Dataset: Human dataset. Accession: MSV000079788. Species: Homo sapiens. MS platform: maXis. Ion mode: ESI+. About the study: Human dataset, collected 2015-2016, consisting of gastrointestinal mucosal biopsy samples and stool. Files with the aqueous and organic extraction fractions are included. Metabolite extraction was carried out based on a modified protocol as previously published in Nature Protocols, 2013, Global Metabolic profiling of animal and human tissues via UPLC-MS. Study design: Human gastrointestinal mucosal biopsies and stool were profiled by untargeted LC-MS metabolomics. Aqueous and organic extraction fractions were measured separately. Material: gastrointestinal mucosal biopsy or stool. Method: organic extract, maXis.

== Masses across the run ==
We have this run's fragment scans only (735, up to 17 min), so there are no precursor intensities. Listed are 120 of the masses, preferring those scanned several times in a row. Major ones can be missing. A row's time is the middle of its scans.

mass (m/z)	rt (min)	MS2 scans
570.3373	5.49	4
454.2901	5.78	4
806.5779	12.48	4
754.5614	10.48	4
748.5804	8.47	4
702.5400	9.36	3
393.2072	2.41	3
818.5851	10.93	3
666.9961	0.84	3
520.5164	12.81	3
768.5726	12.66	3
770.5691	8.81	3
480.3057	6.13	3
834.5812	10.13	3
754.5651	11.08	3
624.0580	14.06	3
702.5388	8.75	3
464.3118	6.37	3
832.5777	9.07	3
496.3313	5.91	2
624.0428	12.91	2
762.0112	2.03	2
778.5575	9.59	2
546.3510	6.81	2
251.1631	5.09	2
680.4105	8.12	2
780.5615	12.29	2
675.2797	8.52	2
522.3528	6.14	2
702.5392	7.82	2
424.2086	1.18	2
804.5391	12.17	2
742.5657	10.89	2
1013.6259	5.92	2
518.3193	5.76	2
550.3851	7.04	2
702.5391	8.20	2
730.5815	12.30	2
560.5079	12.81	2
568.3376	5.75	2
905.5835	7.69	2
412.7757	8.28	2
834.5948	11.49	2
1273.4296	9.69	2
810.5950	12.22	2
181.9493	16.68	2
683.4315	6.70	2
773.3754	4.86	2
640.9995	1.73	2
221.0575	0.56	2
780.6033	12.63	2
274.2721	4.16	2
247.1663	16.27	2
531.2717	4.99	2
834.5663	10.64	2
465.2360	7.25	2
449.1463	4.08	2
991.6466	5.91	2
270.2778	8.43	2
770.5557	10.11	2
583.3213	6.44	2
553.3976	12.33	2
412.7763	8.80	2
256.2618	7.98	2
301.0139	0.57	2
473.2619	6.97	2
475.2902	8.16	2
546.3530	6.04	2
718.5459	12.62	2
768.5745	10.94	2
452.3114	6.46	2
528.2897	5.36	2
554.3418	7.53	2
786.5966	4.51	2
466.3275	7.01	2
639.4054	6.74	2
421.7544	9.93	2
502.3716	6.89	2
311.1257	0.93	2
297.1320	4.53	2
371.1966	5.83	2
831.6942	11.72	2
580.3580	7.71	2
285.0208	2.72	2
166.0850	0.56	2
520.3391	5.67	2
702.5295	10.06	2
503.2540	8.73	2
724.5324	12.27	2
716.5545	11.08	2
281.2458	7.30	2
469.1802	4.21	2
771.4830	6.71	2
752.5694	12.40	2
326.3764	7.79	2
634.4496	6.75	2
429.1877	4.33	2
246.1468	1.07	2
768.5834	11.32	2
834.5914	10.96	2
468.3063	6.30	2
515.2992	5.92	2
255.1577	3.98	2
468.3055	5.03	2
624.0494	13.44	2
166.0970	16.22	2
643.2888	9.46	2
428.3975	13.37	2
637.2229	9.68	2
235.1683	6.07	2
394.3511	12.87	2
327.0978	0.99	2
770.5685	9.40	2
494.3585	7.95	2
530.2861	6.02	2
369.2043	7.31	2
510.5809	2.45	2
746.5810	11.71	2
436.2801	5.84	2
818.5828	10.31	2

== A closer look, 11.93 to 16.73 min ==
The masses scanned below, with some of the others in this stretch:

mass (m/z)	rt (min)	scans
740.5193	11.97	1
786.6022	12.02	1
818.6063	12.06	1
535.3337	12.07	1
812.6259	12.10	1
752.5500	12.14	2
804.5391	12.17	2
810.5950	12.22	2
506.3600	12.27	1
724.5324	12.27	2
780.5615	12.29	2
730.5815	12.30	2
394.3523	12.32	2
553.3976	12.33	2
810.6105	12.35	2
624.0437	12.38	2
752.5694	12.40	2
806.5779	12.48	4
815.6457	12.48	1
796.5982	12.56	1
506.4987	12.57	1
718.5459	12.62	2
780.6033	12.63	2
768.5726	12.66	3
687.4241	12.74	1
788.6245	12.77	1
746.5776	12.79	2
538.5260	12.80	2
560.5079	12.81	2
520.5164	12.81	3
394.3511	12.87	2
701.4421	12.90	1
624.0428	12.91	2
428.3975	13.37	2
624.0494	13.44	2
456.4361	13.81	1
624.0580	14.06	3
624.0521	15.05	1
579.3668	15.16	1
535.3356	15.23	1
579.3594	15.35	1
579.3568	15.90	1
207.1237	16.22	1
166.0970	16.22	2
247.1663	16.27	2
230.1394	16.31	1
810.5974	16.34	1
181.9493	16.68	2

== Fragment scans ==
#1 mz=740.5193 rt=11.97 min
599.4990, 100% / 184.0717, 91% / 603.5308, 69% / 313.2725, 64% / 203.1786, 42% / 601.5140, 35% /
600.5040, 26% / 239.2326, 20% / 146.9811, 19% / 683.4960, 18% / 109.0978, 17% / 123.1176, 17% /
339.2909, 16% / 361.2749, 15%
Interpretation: Ion formula C41H75NO8P+; adduct and structure open. Estimated probability 0.98.
Peak formulas, by exact mass: m/z 683.4960 C39H72O7P+ (loss of C2H3NO); m/z 603.5308 C39H71O4+; m/z 601.5140 C39H69O4+; m/z 599.4990 C39H67O4+; m/z 313.2725 C19H37O3+; m/z 203.1786 C15H23+; m/z 123.1176 C9H15+

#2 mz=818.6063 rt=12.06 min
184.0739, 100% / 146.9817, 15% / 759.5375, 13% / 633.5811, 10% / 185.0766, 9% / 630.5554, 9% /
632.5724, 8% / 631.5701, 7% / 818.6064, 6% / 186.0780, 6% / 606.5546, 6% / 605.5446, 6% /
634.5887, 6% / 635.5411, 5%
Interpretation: Likely formula C48H84NO7P ([M+H]+, ion C48H85NO7P+). Estimated probability 0.77.
Peak formulas, by exact mass: m/z 818.6064 precursor; m/z 635.5411 C43H71O3+; m/z 633.5811 C41H77O4+

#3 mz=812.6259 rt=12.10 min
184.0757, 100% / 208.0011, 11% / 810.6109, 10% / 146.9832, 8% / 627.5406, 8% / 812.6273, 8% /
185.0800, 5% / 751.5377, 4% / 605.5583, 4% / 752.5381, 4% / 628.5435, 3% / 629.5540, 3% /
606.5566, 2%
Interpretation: Tentatively the lipid SM 40:5;O3 (C45H83N2O7P, [M+NH4]+). Estimated probability 0.54.
Peak formulas, by exact mass: m/z 812.6273 precursor; m/z 146.9832 C4H4O4P+

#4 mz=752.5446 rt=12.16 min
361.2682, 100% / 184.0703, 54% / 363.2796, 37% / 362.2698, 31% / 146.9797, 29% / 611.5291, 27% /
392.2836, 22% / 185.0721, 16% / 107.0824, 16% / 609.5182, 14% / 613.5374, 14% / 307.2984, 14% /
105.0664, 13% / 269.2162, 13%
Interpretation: Tentative composition C39H79NO10P+. A better scan would help confirm this.

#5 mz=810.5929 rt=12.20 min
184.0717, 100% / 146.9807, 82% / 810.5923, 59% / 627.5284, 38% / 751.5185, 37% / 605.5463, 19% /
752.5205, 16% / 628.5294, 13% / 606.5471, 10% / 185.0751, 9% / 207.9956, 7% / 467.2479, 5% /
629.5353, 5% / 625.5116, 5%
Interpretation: Likely the lipid PC 38:4 (C46H84NO8P, [M+H]+). A better scan would help confirm this. Estimated probability 0.76.
Peak formulas, by exact mass: m/z 810.5923 precursor; m/z 751.5185 C43H76O8P+ (loss of C3H9N); m/z 605.5463 C39H73O4+

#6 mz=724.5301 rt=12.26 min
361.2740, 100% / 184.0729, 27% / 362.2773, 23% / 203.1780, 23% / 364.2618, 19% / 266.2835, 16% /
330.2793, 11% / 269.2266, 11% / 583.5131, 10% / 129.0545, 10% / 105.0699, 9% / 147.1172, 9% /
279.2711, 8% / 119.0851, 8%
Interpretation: Tentative composition C41H75NO7P+. A better scan would help confirm this. Estimated probability 0.80.
Peak formulas, by exact mass: m/z 361.2740 C23H37O3+; m/z 330.2793 C22H36NO+; m/z 269.2266 C20H29+; m/z 266.2835 C18H36N+; m/z 203.1780 C15H23+; m/z 147.1172 C11H15+; m/z 129.0545 C6H9O3+; m/z 119.0851 C9H11+; m/z 105.0699 C8H9+

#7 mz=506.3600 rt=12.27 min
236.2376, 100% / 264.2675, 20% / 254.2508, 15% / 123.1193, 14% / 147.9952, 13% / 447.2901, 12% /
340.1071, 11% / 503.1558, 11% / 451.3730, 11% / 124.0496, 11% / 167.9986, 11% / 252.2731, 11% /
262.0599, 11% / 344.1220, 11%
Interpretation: Tentative composition C26H53NO6P+.

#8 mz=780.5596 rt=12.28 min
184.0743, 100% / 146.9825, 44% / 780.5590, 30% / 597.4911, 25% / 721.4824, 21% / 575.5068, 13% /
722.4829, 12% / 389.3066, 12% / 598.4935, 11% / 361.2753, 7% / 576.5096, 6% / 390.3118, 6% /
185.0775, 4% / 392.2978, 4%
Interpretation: Tentatively the lipid PC 36:5 (C44H78NO8P, [M+H]+). Estimated probability 0.57.
Peak formulas, by exact mass: m/z 780.5590 precursor; m/z 721.4824 C41H70O8P+ (loss of C3H9N); m/z 146.9825 C4H4O4P+

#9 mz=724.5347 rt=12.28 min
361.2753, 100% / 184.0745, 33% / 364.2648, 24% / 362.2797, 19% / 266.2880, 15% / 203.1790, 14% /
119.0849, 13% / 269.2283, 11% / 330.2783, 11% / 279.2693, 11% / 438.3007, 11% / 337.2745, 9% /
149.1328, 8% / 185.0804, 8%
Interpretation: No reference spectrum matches. Candidate ion formulas, none certain: C41H74NO9+ 0.26. Low-mass fragments fit 149.1328 C11H17+, 119.0849 C9H11+.

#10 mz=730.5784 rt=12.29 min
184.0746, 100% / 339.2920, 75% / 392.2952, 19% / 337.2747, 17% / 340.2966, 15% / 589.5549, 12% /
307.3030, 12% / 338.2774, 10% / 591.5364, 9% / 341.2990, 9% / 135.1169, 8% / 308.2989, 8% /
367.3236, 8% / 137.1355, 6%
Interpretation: Ion formula C41H81NO7P+; adduct and structure open. A better scan would help confirm this. Estimated probability 0.91.
Peak formulas, by exact mass: m/z 591.5364 C38H71O4+; m/z 589.5549 C39H73O3+; m/z 392.2952 C27H38NO+; m/z 338.2774 C17H41NO3P+; m/z 135.1169 C10H15+

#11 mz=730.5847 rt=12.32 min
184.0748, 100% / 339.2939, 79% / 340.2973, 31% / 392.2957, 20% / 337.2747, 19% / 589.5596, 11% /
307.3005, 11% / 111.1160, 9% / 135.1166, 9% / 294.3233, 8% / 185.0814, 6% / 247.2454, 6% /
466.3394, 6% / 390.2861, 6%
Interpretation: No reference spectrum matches. No formula scored well. Low-mass fragments fit 135.1166 C10H15+, 111.1160 C8H15+.

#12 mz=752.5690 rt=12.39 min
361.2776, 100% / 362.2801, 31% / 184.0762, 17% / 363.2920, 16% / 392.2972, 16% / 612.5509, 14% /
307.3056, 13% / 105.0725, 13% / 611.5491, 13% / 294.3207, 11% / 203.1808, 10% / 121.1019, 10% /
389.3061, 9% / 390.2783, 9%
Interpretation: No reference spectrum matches. No formula scored well. Mass differences fit C2H8NO4P to 611.5491. Low-mass fragments fit 121.1019 C9H13+.

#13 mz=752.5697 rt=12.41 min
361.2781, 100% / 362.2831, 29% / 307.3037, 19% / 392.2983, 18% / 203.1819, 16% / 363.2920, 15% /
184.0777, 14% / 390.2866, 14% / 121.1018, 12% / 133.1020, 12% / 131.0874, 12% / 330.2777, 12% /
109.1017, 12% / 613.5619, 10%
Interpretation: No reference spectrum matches. No formula scored well. Low-mass fragments fit 121.1018 C9H13+, 109.1017 C8H13+.

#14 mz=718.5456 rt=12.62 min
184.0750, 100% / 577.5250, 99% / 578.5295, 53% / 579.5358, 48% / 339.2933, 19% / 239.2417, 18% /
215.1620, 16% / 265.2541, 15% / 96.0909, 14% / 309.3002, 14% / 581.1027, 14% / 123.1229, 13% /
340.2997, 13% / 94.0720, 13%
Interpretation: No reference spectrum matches. No formula scored well. Mass differences fit C2H8NO4P to 577.5250.

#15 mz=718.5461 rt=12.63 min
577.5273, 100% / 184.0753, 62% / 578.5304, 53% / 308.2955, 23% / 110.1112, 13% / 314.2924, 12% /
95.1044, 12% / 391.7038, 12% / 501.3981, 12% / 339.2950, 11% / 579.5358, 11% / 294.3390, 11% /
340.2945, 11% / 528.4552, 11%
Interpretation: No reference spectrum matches. No formula scored well. Mass differences fit C2H8NO4P to 577.5273.

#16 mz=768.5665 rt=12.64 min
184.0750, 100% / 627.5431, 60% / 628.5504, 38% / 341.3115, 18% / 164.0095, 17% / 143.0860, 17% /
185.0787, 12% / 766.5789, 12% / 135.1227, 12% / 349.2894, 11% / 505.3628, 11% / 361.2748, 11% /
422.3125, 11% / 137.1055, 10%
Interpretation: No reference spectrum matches. No formula scored well. Mass differences fit C2H8NO4P to 627.5431. Low-mass fragments fit 143.0860 C11H11+.

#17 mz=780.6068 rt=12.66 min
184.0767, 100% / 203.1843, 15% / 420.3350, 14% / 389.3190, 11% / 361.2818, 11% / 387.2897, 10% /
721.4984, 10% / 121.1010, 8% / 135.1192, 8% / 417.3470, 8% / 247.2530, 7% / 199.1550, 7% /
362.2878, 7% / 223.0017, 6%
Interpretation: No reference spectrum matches. No formula scored well. Low-mass fragments fit 121.1010 C9H13+.

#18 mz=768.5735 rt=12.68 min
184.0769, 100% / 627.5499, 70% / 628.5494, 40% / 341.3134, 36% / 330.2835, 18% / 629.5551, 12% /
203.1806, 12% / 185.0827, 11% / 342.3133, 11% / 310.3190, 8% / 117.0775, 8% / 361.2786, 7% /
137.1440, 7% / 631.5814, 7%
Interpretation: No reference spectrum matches. No formula scored well. Mass differences fit C2H8NO4P to 627.5499.

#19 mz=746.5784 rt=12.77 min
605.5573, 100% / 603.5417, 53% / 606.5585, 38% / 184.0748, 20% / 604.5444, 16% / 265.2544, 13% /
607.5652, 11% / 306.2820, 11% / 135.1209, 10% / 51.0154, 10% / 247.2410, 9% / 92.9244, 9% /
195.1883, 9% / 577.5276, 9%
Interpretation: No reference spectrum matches. No formula scored well. Mass differences fit C2H8NO4P to 605.5573.

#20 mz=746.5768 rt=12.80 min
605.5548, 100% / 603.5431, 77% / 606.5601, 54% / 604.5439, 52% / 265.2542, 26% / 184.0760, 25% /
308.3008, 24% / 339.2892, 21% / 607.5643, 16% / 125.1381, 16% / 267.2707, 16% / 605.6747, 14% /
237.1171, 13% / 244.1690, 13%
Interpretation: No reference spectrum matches. No formula scored well. Mass differences fit C2H8NO4P to 605.5548.

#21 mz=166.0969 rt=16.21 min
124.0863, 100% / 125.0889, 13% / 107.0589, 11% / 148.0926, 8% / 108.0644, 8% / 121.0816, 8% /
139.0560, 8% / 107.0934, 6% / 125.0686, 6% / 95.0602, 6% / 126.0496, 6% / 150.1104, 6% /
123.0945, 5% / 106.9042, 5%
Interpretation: Likely formula C8H11N3O ([M+H]+, ion C8H12N3O+). Estimated probability 0.74.
Possible structures for C8H11N3O [M+H]+ (probability): 0.07 CC(=O)Nc1cc(C)cc(N)n1 (in silico); 0.04 CC(=O)Nc1ccc(C)c(N)n1 (in silico); 0.04 CC(=O)Nc1nc(N)ccc1C (in silico); 0.85 something else
Peak formulas, by exact mass: m/z 124.0863 C6H10N3+ (loss of C2H2O); m/z 107.0589 C6H7N2+ (loss of C2H5NO); m/z 95.0602 C5H7N2+ (loss of C3H5NO)

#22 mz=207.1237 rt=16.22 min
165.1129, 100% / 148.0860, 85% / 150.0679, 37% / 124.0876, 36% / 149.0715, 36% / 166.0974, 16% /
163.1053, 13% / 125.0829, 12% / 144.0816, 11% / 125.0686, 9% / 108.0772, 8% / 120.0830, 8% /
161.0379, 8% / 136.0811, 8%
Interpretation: Tentative composition C10H15N4O+. Estimated probability 0.52.
Peak formulas, by exact mass: m/z 166.0974 C8H12N3O+ (loss of C2H3N); m/z 165.1129 C8H13N4+ (loss of C2H2O); m/z 149.0715 C8H9N2O+ (loss of C2H6N2); m/z 148.0860 C8H10N3+ (loss of C2H5NO)

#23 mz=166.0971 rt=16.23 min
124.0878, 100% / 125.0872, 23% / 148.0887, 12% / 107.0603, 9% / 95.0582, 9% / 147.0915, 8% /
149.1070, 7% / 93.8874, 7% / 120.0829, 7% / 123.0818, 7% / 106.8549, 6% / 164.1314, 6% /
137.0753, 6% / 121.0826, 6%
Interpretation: Tentative composition C8H12N3O+.

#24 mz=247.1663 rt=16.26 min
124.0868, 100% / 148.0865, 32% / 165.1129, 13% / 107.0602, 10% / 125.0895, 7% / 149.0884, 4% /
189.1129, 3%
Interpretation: Tentative composition C12H19N6+. Estimated probability 0.74.
Peak formulas, by exact mass: m/z 165.1129 C8H13N4+ (loss of C4H6N2); m/z 148.0865 C8H10N3+ (loss of C4H9N3); m/z 124.0868 C6H10N3+; m/z 107.0602 C6H7N2+

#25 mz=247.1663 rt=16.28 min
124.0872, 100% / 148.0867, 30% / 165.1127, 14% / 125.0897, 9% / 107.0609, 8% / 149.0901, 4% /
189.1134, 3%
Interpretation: Tentative composition C12H19N6+. Estimated probability 0.74.
Peak formulas, by exact mass: m/z 165.1127 C8H13N4+ (loss of C4H6N2); m/z 148.0867 C8H10N3+ (loss of C4H9N3); m/z 124.0872 C6H10N3+; m/z 107.0609 C6H7N2+

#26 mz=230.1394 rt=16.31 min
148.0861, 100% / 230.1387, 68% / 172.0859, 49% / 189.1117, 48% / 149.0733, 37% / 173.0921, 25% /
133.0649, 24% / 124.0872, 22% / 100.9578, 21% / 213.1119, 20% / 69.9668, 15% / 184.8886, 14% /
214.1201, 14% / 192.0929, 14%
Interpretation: Ion formula C12H16N5+; adduct and structure open. A better scan would help confirm this. Estimated probability 0.95.
Peak formulas, by exact mass: m/z 230.1387 precursor; m/z 213.1119 C12H13N4+ (loss of NH3); m/z 189.1117 C10H13N4+ (loss of C2H3N); m/z 172.0859 C10H10N3+ (loss of C2H6N2); m/z 148.0861 C8H10N3+ (loss of C4H6N2); m/z 124.0872 C6H10N3+

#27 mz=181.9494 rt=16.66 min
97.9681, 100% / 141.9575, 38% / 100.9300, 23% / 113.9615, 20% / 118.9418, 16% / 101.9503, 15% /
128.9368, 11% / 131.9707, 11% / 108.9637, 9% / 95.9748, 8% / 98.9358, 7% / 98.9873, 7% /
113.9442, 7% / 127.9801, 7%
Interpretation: Reads as inorganic or metal-containing ion. A better scan would help confirm this. Estimated probability 0.78.

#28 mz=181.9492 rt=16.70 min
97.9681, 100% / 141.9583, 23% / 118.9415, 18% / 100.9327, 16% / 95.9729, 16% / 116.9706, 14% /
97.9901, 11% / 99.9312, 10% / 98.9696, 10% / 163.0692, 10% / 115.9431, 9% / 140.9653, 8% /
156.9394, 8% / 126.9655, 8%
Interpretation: Reads as inorganic or metal-containing ion. A better scan would help confirm this. Estimated probability 0.77.

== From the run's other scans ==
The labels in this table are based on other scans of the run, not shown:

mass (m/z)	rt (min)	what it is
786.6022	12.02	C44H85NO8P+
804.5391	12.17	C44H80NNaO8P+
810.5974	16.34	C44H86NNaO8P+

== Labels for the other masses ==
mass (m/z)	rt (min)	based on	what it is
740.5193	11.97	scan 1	C41H75NO8P+
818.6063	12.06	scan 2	probably C48H84NO7P [M+H]+
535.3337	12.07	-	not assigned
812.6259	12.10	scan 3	tentatively SM 40:5;O3, C45H83N2O7P [M+NH4]+
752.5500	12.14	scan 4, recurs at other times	tentatively C39H79NO10P+ (perhaps background, or a peak's tail)
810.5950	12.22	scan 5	likely PC 38:4, C46H84NO8P [M+H]+
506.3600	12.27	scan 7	tentatively C26H53NO6P+
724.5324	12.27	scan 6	tentatively C41H75NO7P+
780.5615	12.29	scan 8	tentatively PC 36:5, C44H78NO8P [M+H]+
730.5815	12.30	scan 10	probably C41H81NO7P+
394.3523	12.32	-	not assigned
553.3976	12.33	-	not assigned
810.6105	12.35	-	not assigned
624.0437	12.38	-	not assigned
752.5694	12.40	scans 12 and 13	not assigned
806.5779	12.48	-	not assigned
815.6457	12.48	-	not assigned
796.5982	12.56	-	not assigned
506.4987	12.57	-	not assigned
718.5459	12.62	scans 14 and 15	not assigned
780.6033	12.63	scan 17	not assigned
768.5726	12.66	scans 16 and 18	not assigned
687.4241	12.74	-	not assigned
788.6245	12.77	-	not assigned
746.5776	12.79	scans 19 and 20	not assigned
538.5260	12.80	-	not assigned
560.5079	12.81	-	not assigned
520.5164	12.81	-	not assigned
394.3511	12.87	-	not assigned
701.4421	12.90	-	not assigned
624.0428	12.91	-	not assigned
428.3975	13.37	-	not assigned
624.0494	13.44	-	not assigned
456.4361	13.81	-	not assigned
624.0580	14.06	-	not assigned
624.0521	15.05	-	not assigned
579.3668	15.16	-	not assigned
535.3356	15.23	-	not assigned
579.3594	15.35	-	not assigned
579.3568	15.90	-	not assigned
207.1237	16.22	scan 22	tentatively C10H15N4O+
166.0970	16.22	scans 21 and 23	probably C8H11N3O [M+H]+
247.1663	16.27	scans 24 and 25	tentatively C12H19N6+
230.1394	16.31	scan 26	probably C12H16N5+
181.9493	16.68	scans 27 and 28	probably an inorganic or metal-containing ion